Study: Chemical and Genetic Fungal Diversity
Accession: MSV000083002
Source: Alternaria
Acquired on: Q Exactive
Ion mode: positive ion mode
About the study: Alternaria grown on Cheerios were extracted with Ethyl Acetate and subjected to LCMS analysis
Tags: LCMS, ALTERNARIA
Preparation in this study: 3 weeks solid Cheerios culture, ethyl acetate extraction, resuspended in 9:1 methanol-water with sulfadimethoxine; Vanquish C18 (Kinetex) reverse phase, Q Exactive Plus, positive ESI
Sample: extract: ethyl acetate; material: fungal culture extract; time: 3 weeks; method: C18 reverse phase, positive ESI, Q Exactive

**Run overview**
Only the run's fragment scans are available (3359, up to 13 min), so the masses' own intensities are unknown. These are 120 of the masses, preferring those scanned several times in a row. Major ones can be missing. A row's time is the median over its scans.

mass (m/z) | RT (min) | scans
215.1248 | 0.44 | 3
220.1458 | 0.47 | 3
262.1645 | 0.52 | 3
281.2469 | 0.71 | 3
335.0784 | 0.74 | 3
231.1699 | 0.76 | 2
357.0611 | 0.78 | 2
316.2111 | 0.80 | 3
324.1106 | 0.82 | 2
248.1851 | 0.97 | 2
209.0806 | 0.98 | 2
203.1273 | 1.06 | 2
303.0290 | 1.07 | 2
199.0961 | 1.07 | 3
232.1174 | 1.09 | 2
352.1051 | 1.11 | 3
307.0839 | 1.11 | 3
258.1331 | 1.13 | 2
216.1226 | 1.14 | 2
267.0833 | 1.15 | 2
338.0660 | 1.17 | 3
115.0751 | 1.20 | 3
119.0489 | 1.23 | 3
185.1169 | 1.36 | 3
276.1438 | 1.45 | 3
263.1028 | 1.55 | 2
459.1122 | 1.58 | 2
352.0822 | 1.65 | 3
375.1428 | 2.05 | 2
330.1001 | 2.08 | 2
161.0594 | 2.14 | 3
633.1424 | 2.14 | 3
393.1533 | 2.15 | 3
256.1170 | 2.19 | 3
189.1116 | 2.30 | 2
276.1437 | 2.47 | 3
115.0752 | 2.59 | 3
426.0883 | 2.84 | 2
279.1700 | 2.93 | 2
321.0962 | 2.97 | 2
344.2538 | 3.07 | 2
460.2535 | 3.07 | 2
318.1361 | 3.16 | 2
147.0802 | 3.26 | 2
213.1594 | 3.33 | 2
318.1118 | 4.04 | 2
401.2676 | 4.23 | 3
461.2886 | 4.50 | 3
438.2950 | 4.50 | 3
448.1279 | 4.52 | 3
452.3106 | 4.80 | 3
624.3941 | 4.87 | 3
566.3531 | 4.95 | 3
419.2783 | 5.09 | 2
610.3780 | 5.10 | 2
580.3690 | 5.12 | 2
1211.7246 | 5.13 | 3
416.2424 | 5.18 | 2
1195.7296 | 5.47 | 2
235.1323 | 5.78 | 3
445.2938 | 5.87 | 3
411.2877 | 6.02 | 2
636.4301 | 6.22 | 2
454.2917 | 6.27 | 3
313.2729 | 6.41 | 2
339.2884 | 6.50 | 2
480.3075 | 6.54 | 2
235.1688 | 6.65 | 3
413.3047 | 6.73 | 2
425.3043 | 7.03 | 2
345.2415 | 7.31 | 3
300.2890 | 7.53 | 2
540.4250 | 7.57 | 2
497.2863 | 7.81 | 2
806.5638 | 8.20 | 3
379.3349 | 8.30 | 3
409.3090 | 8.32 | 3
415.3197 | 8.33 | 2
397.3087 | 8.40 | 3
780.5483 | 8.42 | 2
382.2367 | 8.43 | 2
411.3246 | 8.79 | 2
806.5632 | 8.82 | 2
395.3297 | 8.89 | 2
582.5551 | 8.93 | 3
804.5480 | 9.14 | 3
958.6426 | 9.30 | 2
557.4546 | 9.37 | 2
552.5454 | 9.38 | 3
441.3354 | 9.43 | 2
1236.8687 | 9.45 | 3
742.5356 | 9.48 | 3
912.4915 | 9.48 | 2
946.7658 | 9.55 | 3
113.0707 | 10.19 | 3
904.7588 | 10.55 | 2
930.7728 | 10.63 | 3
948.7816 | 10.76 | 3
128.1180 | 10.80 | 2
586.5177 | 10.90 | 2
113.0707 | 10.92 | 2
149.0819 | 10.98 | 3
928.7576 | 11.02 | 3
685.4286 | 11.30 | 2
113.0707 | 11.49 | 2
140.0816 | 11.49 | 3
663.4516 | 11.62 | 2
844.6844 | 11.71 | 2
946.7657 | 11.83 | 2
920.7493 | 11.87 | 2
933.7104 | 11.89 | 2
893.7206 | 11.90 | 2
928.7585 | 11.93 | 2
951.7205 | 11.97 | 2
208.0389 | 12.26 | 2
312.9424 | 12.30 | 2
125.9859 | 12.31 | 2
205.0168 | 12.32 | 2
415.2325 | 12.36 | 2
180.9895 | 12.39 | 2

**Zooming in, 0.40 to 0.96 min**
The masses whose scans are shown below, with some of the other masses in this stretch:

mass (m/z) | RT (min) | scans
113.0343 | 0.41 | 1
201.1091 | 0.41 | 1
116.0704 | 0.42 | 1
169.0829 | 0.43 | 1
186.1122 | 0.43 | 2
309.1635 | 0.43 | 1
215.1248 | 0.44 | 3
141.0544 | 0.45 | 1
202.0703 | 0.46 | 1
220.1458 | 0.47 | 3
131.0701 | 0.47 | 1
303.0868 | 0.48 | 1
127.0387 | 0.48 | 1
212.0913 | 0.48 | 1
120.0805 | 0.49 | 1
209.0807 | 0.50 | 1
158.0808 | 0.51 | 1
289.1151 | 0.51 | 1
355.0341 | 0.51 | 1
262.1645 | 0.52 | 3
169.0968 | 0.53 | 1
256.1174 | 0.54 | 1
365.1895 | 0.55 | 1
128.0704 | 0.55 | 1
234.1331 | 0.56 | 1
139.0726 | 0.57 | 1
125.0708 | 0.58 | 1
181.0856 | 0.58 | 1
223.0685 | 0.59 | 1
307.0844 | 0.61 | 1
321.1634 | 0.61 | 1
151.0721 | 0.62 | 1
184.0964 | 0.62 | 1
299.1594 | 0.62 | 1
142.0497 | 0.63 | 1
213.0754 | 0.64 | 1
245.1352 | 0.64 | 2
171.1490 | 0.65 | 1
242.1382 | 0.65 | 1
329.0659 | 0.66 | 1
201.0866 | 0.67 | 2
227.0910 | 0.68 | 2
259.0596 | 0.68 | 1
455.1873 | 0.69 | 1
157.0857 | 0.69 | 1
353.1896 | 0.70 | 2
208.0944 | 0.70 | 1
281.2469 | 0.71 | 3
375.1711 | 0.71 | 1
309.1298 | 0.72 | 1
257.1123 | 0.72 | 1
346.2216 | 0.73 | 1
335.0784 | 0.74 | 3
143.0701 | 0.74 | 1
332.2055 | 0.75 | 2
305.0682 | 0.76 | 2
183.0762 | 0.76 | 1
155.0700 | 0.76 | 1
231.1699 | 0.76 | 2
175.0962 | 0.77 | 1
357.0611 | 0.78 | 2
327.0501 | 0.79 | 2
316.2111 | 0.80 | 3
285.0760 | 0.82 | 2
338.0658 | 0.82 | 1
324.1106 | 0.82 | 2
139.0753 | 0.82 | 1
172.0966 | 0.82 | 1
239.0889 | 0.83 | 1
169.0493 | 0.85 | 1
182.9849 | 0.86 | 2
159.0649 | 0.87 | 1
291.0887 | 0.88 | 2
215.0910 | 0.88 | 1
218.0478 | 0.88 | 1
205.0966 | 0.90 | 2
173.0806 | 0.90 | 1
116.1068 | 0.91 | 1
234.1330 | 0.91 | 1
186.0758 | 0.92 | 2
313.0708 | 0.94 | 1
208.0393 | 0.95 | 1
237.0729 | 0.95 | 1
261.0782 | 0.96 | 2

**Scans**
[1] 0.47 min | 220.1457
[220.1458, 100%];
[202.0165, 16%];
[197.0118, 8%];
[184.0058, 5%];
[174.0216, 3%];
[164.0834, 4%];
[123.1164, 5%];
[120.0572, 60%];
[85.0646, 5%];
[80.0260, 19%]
C11H23ClNO+; most likely C11H22ClNO as [M+H]+. No structure assigned. Estimated probability 0.74.
Ranked candidates for C11H22ClNO [M+H]+: CC1(C)CC(O)CC(C)(C)N1CCCl (in silico) (0.13); none of these (0.87)

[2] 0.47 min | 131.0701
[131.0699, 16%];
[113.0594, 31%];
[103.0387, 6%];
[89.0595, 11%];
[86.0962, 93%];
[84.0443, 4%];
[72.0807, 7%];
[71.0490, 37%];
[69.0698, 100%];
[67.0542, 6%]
Neutral losses: H2O to 113.0594, C2H2O to 89.0595, C2H4O2 to 71.0490. Fragments with one fitting formula: 113.0594 C6H9O2+, 103.0387 C4H7O3+, 89.0595 C4H9O2+, 71.0490 C4H7O+, 69.0698 C5H9+.

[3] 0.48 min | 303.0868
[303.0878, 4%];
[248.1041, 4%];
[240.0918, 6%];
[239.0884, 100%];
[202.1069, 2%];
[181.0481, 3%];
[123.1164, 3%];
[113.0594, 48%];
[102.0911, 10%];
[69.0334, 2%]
Best ion formula, uncertain: C16H15O6+. This scan alone may not settle the call. Some main peaks are unassigned, so the spectrum may be mixed.

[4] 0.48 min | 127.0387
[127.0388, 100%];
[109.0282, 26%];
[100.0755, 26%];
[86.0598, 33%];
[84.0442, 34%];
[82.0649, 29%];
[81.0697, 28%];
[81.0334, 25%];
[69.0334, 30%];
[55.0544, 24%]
Neutral losses: H2O to 109.0282, CH2O2 to 81.0334. Fragments with one fitting formula: 109.0282 C6H5O2+, 81.0334 C5H5O+, 69.0334 C4H5O+, 55.0544 C4H7+.

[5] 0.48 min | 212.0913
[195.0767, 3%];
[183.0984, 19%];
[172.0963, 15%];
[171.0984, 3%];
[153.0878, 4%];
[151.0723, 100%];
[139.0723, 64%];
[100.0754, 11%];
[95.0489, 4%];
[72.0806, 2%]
Best ion formula, uncertain: C10H14NO4+. This scan alone may not settle the call. Some main peaks are unassigned, so the spectrum may be mixed.

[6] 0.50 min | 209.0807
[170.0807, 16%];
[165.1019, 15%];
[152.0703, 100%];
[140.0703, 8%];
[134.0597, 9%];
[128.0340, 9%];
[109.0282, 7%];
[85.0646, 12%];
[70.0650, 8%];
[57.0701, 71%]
Best ion formula, uncertain: C11H13O4+. This scan alone may not settle the call. Some main peaks are unassigned, so the spectrum may be mixed.

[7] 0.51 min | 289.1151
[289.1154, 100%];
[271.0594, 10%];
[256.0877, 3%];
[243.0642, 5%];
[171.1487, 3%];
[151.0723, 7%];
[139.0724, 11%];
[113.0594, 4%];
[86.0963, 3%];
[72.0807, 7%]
Best ion formula, uncertain: C13H18N2NaO4+. Estimated probability 0.59.

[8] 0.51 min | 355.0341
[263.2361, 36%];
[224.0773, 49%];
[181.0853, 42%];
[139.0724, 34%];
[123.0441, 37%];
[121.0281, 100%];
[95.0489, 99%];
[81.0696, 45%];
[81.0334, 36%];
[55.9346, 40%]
Fragments with one fitting formula: 123.0441 C7H7O2+, 95.0489 C6H7O+, 81.0696 C6H9+, 81.0334 C5H5O+.

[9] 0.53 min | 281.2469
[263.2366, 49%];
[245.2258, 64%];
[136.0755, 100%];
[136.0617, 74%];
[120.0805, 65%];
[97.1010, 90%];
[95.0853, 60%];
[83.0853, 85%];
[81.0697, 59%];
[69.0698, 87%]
Neutral losses: H2O to 263.2366, 2 H2O to 245.2258. Fragments with one fitting formula: 97.1010 C7H13+, 95.0853 C7H11+, 83.0853 C6H11+, 81.0697 C6H9+, 69.0698 C5H9+.

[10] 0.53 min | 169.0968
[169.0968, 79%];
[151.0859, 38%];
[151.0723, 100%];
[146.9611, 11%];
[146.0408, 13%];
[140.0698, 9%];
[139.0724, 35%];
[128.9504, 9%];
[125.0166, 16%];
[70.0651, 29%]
Neutral losses: H2O to 151.0859. Best ion formula, uncertain: C8H13N2O2+.

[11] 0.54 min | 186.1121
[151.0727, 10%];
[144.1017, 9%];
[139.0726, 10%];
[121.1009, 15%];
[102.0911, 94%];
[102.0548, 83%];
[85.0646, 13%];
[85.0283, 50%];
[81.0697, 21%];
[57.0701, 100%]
Neutral losses: C5H7NO3 to 57.0701. C9H16NO3+; most likely C9H15NO3 as [M+H]+. No structure assigned. Estimated probability 0.81.
Ranked candidates for C9H15NO3 [M+H]+: CC(=O)CC(=O)NC(=O)CC(C)C (in silico) (0.07); 2-methyl-N-(3-oxobutanoyl)butanamide, CCC(C)C(=O)NC(=O)CC(C)=O (0.06); N-(3-oxobutanoyl)pentanamide, CCCCC(=O)NC(=O)CC(C)=O (0.04); none of these (0.83)

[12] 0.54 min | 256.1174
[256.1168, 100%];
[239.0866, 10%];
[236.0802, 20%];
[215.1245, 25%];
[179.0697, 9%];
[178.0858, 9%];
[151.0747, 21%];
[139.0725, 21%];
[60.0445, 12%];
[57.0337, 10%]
Composition C12H18NO5+; not identified further. Estimated probability 0.95.

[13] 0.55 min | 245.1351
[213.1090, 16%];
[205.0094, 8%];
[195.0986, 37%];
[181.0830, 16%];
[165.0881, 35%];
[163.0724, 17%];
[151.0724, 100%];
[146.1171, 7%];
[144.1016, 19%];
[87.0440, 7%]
Neutral losses: CH4O to 213.1090. Best ion formula, uncertain: C8H17N6O3+. This scan alone may not settle the call. Estimated probability 0.69.
Ranked candidates for C8H16N6O3 [M+H]+: COCNc1nc(NCO)nc(NCOC)n1 (0.25); COCN(COC)c1nc(N)nc(NCO)n1 (0.11); none of these (0.64)

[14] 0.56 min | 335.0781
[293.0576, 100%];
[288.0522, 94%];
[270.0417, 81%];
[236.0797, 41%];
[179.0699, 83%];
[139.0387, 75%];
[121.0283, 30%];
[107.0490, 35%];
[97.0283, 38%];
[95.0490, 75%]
Reads as metal adduct ion. Estimated probability 0.52.

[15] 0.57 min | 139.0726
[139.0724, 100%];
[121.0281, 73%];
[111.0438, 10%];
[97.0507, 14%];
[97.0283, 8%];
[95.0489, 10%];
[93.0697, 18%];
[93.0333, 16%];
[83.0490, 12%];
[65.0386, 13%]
Composition C4H7N6+; not identified further. This scan alone may not settle the call.

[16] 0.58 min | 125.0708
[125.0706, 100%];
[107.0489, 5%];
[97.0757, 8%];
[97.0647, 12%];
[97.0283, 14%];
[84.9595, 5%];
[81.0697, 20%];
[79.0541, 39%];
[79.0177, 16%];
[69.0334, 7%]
Neutral losses: CO to 97.0757. C6H9N2O+; most likely C6H8N2O as [M+H]+. No structure assigned.

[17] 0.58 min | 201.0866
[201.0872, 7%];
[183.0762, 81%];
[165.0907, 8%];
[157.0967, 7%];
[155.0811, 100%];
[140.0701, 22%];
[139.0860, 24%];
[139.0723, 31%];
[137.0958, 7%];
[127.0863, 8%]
Neutral losses: H2O to 183.0762, CH2O2 to 155.0811. C8H13N2O4+; most likely C8H12N2O4 as [M+H]+. No structure assigned. Estimated probability 0.76.

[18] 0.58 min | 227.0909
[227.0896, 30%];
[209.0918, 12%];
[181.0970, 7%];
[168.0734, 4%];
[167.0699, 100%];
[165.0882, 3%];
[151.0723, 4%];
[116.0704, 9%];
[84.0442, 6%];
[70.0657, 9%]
Neutral losses: C2H4O2 to 167.0699. C11H15O5+; most likely C11H14O5 as [M+H]+. No structure assigned. This scan alone may not settle the call. Estimated probability 0.89.

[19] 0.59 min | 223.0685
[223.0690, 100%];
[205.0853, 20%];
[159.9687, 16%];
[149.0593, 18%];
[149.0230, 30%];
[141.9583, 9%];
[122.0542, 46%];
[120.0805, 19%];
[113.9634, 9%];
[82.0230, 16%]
Comes out with scan 17, and the two masses fit one molecule, C8H12N2O4, as [M+H]+ there and [M+Na]+ here. The ion is then C8H12N2NaO4+.

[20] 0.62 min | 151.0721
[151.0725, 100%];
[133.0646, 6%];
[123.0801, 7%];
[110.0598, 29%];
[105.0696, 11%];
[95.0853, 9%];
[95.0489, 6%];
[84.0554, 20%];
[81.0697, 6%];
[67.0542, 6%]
Fragments with one fitting formula: 110.0598 C6H8NO+, 95.0853 C7H11+, 84.0554 C3H6N3+, 81.0697 C6H9+, 67.0542 C5H7+.

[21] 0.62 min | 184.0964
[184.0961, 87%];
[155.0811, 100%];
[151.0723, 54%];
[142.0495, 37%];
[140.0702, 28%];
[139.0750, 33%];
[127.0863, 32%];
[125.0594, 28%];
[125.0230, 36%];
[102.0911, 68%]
Neutral losses: C3H6 to 142.0495, CH3NO to 139.0750, C3H9N to 125.0230. Composition C9H14NO3+; not identified further. Estimated probability 0.99.

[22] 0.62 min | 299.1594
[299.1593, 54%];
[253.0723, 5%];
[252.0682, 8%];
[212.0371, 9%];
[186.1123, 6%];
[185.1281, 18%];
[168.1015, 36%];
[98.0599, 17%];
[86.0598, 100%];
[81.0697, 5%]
Best ion formula, uncertain: C14H23N2O5+. Estimated probability 0.56.

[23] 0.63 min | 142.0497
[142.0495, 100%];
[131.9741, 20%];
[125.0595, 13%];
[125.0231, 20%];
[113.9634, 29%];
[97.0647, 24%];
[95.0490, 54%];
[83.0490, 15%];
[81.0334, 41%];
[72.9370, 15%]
Neutral losses: NH3 to 125.0231. Composition C6H8NO3+; not identified further. This scan alone may not settle the call.

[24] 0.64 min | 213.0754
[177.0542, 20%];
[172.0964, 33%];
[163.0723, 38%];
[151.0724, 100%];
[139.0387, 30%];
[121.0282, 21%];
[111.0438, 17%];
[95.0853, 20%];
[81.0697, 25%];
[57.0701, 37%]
Neutral losses: 2 H2O to 177.0542. Composition C10H13O5+; not identified further. Estimated probability 0.98.

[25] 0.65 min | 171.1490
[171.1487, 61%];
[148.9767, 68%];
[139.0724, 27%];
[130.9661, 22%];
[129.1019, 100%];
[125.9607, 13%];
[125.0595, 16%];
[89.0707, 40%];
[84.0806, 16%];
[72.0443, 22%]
Neutral losses: C3H6 to 129.1019. C9H19N2O+; most likely C9H18N2O as [M+H]+. No structure assigned. Estimated probability 0.81.
Ranked candidates for C9H18N2O [M+H]+: 3-Cyclohexyl-1,1-dimethylurea, CN(C)C(=O)NC1CCCCC1 (0.18); none of these (0.82)

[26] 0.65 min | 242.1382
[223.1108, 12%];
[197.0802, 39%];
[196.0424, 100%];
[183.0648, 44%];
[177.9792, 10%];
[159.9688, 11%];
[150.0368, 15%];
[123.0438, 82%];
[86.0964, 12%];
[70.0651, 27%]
Neutral losses: C2H7N to 197.0802, C3H9N to 183.0648. Best ion formula, uncertain: C12H20NO4+. Estimated probability 0.81.

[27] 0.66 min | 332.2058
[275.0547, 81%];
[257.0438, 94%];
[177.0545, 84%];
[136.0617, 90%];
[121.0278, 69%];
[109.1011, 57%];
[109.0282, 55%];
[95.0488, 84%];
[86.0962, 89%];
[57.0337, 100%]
Best ion formula, uncertain: C16H30NO6+. This scan alone may not settle the call. Estimated probability 0.77.

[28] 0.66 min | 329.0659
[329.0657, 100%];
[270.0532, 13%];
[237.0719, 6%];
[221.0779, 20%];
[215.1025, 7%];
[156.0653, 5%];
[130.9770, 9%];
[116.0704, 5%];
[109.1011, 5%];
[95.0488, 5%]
Fragments with one fitting formula: 156.0653 C7H10NO3+, 116.0704 C5H10NO2+, 109.1011 C8H13+, 95.0488 C6H7O+.

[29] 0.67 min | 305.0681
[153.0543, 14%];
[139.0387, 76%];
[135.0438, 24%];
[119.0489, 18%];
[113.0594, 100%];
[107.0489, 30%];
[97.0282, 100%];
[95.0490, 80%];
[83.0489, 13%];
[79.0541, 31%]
C12H17O7S+; most likely C12H16O7S as [M+H]+. No structure assigned. Another ion of the same compound would help confirm this. Estimated probability 0.75.

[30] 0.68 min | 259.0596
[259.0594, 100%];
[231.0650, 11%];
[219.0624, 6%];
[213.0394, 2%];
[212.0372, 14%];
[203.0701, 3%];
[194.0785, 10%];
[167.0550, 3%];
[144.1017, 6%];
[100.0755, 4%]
Neutral losses: CO to 231.0650. Composition C14H11O5+; not identified further. This scan alone may not settle the call.

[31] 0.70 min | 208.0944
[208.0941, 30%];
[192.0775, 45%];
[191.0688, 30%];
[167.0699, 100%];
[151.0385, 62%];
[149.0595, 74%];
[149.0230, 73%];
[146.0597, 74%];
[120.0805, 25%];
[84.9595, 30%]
Neutral losses: NH3 to 191.0688. Best ion formula, uncertain: C9H15NNaO3+. Another ion of the same compound would help confirm this.

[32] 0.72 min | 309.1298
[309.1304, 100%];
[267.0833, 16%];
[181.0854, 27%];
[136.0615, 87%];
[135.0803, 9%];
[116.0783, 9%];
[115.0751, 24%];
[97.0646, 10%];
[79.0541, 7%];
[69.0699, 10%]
Neutral losses: C3H6 to 267.0833. C12H17N6O4+; most likely C12H16N6O4 as [M+H]+. No structure assigned. This scan alone may not settle the call. Estimated probability 0.70.
Ranked candidates for C12H16N6O4 [M+H]+: NECA, CCNC(=O)C1OC(n2cnc3c(N)ncnc32)C(O)C1O (0.22); none of these (0.78)

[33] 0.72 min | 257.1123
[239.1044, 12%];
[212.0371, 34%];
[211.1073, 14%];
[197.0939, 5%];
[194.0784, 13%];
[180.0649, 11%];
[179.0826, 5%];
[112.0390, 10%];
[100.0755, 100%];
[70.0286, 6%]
Neutral losses: CH2O2 to 211.1073. Best ion formula, uncertain: C11H17N2O5+. Estimated probability 0.64.

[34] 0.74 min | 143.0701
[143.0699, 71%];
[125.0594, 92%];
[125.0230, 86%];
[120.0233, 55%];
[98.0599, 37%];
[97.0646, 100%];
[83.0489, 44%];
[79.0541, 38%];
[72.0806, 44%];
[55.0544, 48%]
Neutral losses: H2O to 125.0594, CH2O2 to 97.0646, C2H4O2 to 83.0489, CH2O2 + H2O to 79.0541. Fragments with one fitting formula: 125.0594 C7H9O2+, 97.0646 C6H9O+, 83.0489 C5H7O+, 79.0541 C6H7+, 55.0544 C4H7+.

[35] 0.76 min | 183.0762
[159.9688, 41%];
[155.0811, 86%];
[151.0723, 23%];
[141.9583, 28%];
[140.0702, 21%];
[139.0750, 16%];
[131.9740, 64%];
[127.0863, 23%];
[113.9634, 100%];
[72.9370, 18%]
Neutral losses: CO to 155.0811, HNCO to 140.0702. Best ion formula, uncertain: C8H11N2O3+. Some main peaks are unassigned, so the spectrum may be mixed.

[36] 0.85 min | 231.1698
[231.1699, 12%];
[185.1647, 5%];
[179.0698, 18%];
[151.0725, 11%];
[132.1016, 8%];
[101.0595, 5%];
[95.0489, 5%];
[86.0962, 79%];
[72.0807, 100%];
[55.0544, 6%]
C11H23N2O3+; most likely C11H22N2O3 as [M+H]+. No structure assigned. Estimated probability 0.97. Likely class: Carboxylic acids and derivatives.
Ranked candidates for C11H22N2O3 [M+H]+: Valylleucine, CC(C)CC(NC(=O)C(N)C(C)C)C(=O)O (0.14); ValylIsoleucine, CCC(C)C(NC(=O)C(N)C(C)C)C(=O)O (0.06); none of these (0.80)

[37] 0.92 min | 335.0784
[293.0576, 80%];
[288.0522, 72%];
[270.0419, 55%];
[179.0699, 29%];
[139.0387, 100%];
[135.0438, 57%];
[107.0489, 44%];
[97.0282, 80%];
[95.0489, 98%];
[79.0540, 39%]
Fragments with one fitting formula: 139.0387 C7H7O3+, 107.0489 C7H7O+, 97.0282 C5H5O2+, 95.0489 C6H7O+, 79.0540 C6H7+.

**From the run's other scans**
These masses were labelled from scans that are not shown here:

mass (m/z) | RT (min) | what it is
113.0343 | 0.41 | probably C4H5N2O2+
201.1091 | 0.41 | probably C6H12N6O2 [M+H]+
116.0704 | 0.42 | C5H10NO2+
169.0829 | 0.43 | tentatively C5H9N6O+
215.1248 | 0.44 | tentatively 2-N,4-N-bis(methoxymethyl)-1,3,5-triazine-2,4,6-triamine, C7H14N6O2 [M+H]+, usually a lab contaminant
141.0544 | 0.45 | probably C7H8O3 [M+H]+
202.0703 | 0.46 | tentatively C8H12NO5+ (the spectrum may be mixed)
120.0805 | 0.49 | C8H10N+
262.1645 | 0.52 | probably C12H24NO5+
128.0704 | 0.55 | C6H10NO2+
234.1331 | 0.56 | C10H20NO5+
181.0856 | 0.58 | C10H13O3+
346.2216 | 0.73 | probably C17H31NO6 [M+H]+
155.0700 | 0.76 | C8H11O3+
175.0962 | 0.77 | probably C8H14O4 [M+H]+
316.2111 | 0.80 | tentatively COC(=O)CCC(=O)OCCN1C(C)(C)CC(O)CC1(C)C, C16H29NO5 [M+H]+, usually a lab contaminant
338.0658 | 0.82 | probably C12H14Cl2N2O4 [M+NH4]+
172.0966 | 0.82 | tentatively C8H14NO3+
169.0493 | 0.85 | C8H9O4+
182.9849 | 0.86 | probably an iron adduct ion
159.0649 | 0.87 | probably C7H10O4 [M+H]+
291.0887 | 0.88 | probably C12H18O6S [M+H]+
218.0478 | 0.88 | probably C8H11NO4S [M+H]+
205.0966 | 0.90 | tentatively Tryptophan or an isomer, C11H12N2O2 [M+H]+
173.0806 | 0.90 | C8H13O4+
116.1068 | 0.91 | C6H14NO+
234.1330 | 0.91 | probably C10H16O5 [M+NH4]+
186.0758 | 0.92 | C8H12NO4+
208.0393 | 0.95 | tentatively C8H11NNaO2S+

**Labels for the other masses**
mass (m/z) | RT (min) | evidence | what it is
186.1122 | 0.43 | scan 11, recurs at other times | probably C9H15NO3 [M+H]+ (perhaps background, or a peak's tail)
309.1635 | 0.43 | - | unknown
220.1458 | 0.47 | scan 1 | probably C11H22ClNO [M+H]+
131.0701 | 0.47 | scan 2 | unknown
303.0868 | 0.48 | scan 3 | tentatively C16H15O6+ (the spectrum may be mixed)
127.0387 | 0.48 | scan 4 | unknown
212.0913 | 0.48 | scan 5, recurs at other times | tentatively C10H14NO4+ (the spectrum may be mixed) (perhaps background, or a peak's tail)
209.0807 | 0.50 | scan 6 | tentatively C11H13O4+ (the spectrum may be mixed)
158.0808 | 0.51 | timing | probably [M+NH4]+ of the molecule that gives 141.0544 (C7H8O3)
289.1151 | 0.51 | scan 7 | tentatively C13H18N2NaO4+
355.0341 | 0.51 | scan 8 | unknown
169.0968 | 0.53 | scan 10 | tentatively C8H13N2O2+
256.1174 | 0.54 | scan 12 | C12H18NO5+
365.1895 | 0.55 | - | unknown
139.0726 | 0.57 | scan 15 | probably C4H7N6+
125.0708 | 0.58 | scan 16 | probably C6H8N2O [M+H]+
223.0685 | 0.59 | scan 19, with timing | probably [M+Na]+ of the molecule that gives 201.0866 (C8H12N2O4)
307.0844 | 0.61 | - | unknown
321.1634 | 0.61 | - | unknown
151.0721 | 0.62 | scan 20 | unknown
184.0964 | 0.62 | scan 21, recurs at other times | C9H14NO3+ (perhaps background, or a peak's tail)
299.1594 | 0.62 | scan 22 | tentatively C14H23N2O5+
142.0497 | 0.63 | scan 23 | probably C6H8NO3+
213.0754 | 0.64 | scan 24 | C10H13O5+
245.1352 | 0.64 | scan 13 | tentatively C8H17N6O3+
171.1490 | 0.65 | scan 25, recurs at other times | probably C9H18N2O [M+H]+ (perhaps background, or a peak's tail)
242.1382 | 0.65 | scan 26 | tentatively C12H20NO4+
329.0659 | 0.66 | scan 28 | unknown
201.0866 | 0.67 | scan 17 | probably C8H12N2O4 [M+H]+
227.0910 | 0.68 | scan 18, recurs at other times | probably C11H14O5 [M+H]+ (perhaps background, or a peak's tail)
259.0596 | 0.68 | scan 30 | probably C14H11O5+
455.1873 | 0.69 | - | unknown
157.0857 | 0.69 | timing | probably [M+H-H2O]+ of the molecule that gives 175.0962 (C8H14O4)
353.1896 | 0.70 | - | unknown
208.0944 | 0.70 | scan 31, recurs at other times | tentatively C9H15NNaO3+ (perhaps background, or a peak's tail)
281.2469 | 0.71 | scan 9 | unknown
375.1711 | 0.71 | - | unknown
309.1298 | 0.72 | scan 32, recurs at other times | probably C12H16N6O4 [M+H]+ (perhaps background, or a peak's tail)
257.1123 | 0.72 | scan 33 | tentatively C11H17N2O5+
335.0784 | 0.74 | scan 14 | probably a metal adduct ion
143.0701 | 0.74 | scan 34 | unknown
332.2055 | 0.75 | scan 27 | tentatively C16H30NO6+
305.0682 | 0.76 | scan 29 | probably C12H16O7S [M+H]+
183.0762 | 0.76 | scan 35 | tentatively C8H11N2O3+ (the spectrum may be mixed)
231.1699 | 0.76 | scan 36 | probably C11H22N2O3 [M+H]+
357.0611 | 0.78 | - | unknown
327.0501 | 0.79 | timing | probably [M+Na]+ of the molecule that gives 305.0682 (C12H16O7S)
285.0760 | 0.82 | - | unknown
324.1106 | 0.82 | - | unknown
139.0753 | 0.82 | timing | probably [M+H-2H2O]+ of the molecule that gives 175.0962 (C8H14O4)
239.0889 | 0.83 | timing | probably [M+Na]+ of the molecule that gives 234.1330 (C10H16O5)
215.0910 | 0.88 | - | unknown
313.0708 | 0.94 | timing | probably [M+Na]+ of the molecule that gives 291.0887 (C12H18O6S)
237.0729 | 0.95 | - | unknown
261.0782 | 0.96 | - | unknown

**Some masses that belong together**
- At 0.45 min, 2 masses probably come from one molecule, C7H8O3: 141.0544 [M+H]+ and 158.0808 [M+NH4]+.
- At 0.67 min, 2 masses probably come from one molecule, C8H12N2O4: 201.0866 [M+H]+ and 223.0685 [M+Na]+.
- At 0.76 min, 2 masses probably come from one molecule, C12H16O7S: 305.0682 [M+H]+ and 327.0501 [M+Na]+.
- At 0.77 min, 3 masses probably come from one molecule, C8H14O4: 175.0962 [M+H]+, 157.0857 [M+H-H2O]+ and 139.0753 [M+H-2H2O]+.
- At 0.88 min, 2 masses probably come from one molecule, C12H18O6S: 291.0887 [M+H]+ and 313.0708 [M+Na]+.
- At 0.91 min, 2 masses probably come from one molecule, C10H16O5: 234.1330 [M+NH4]+ and 239.0889 [M+Na]+.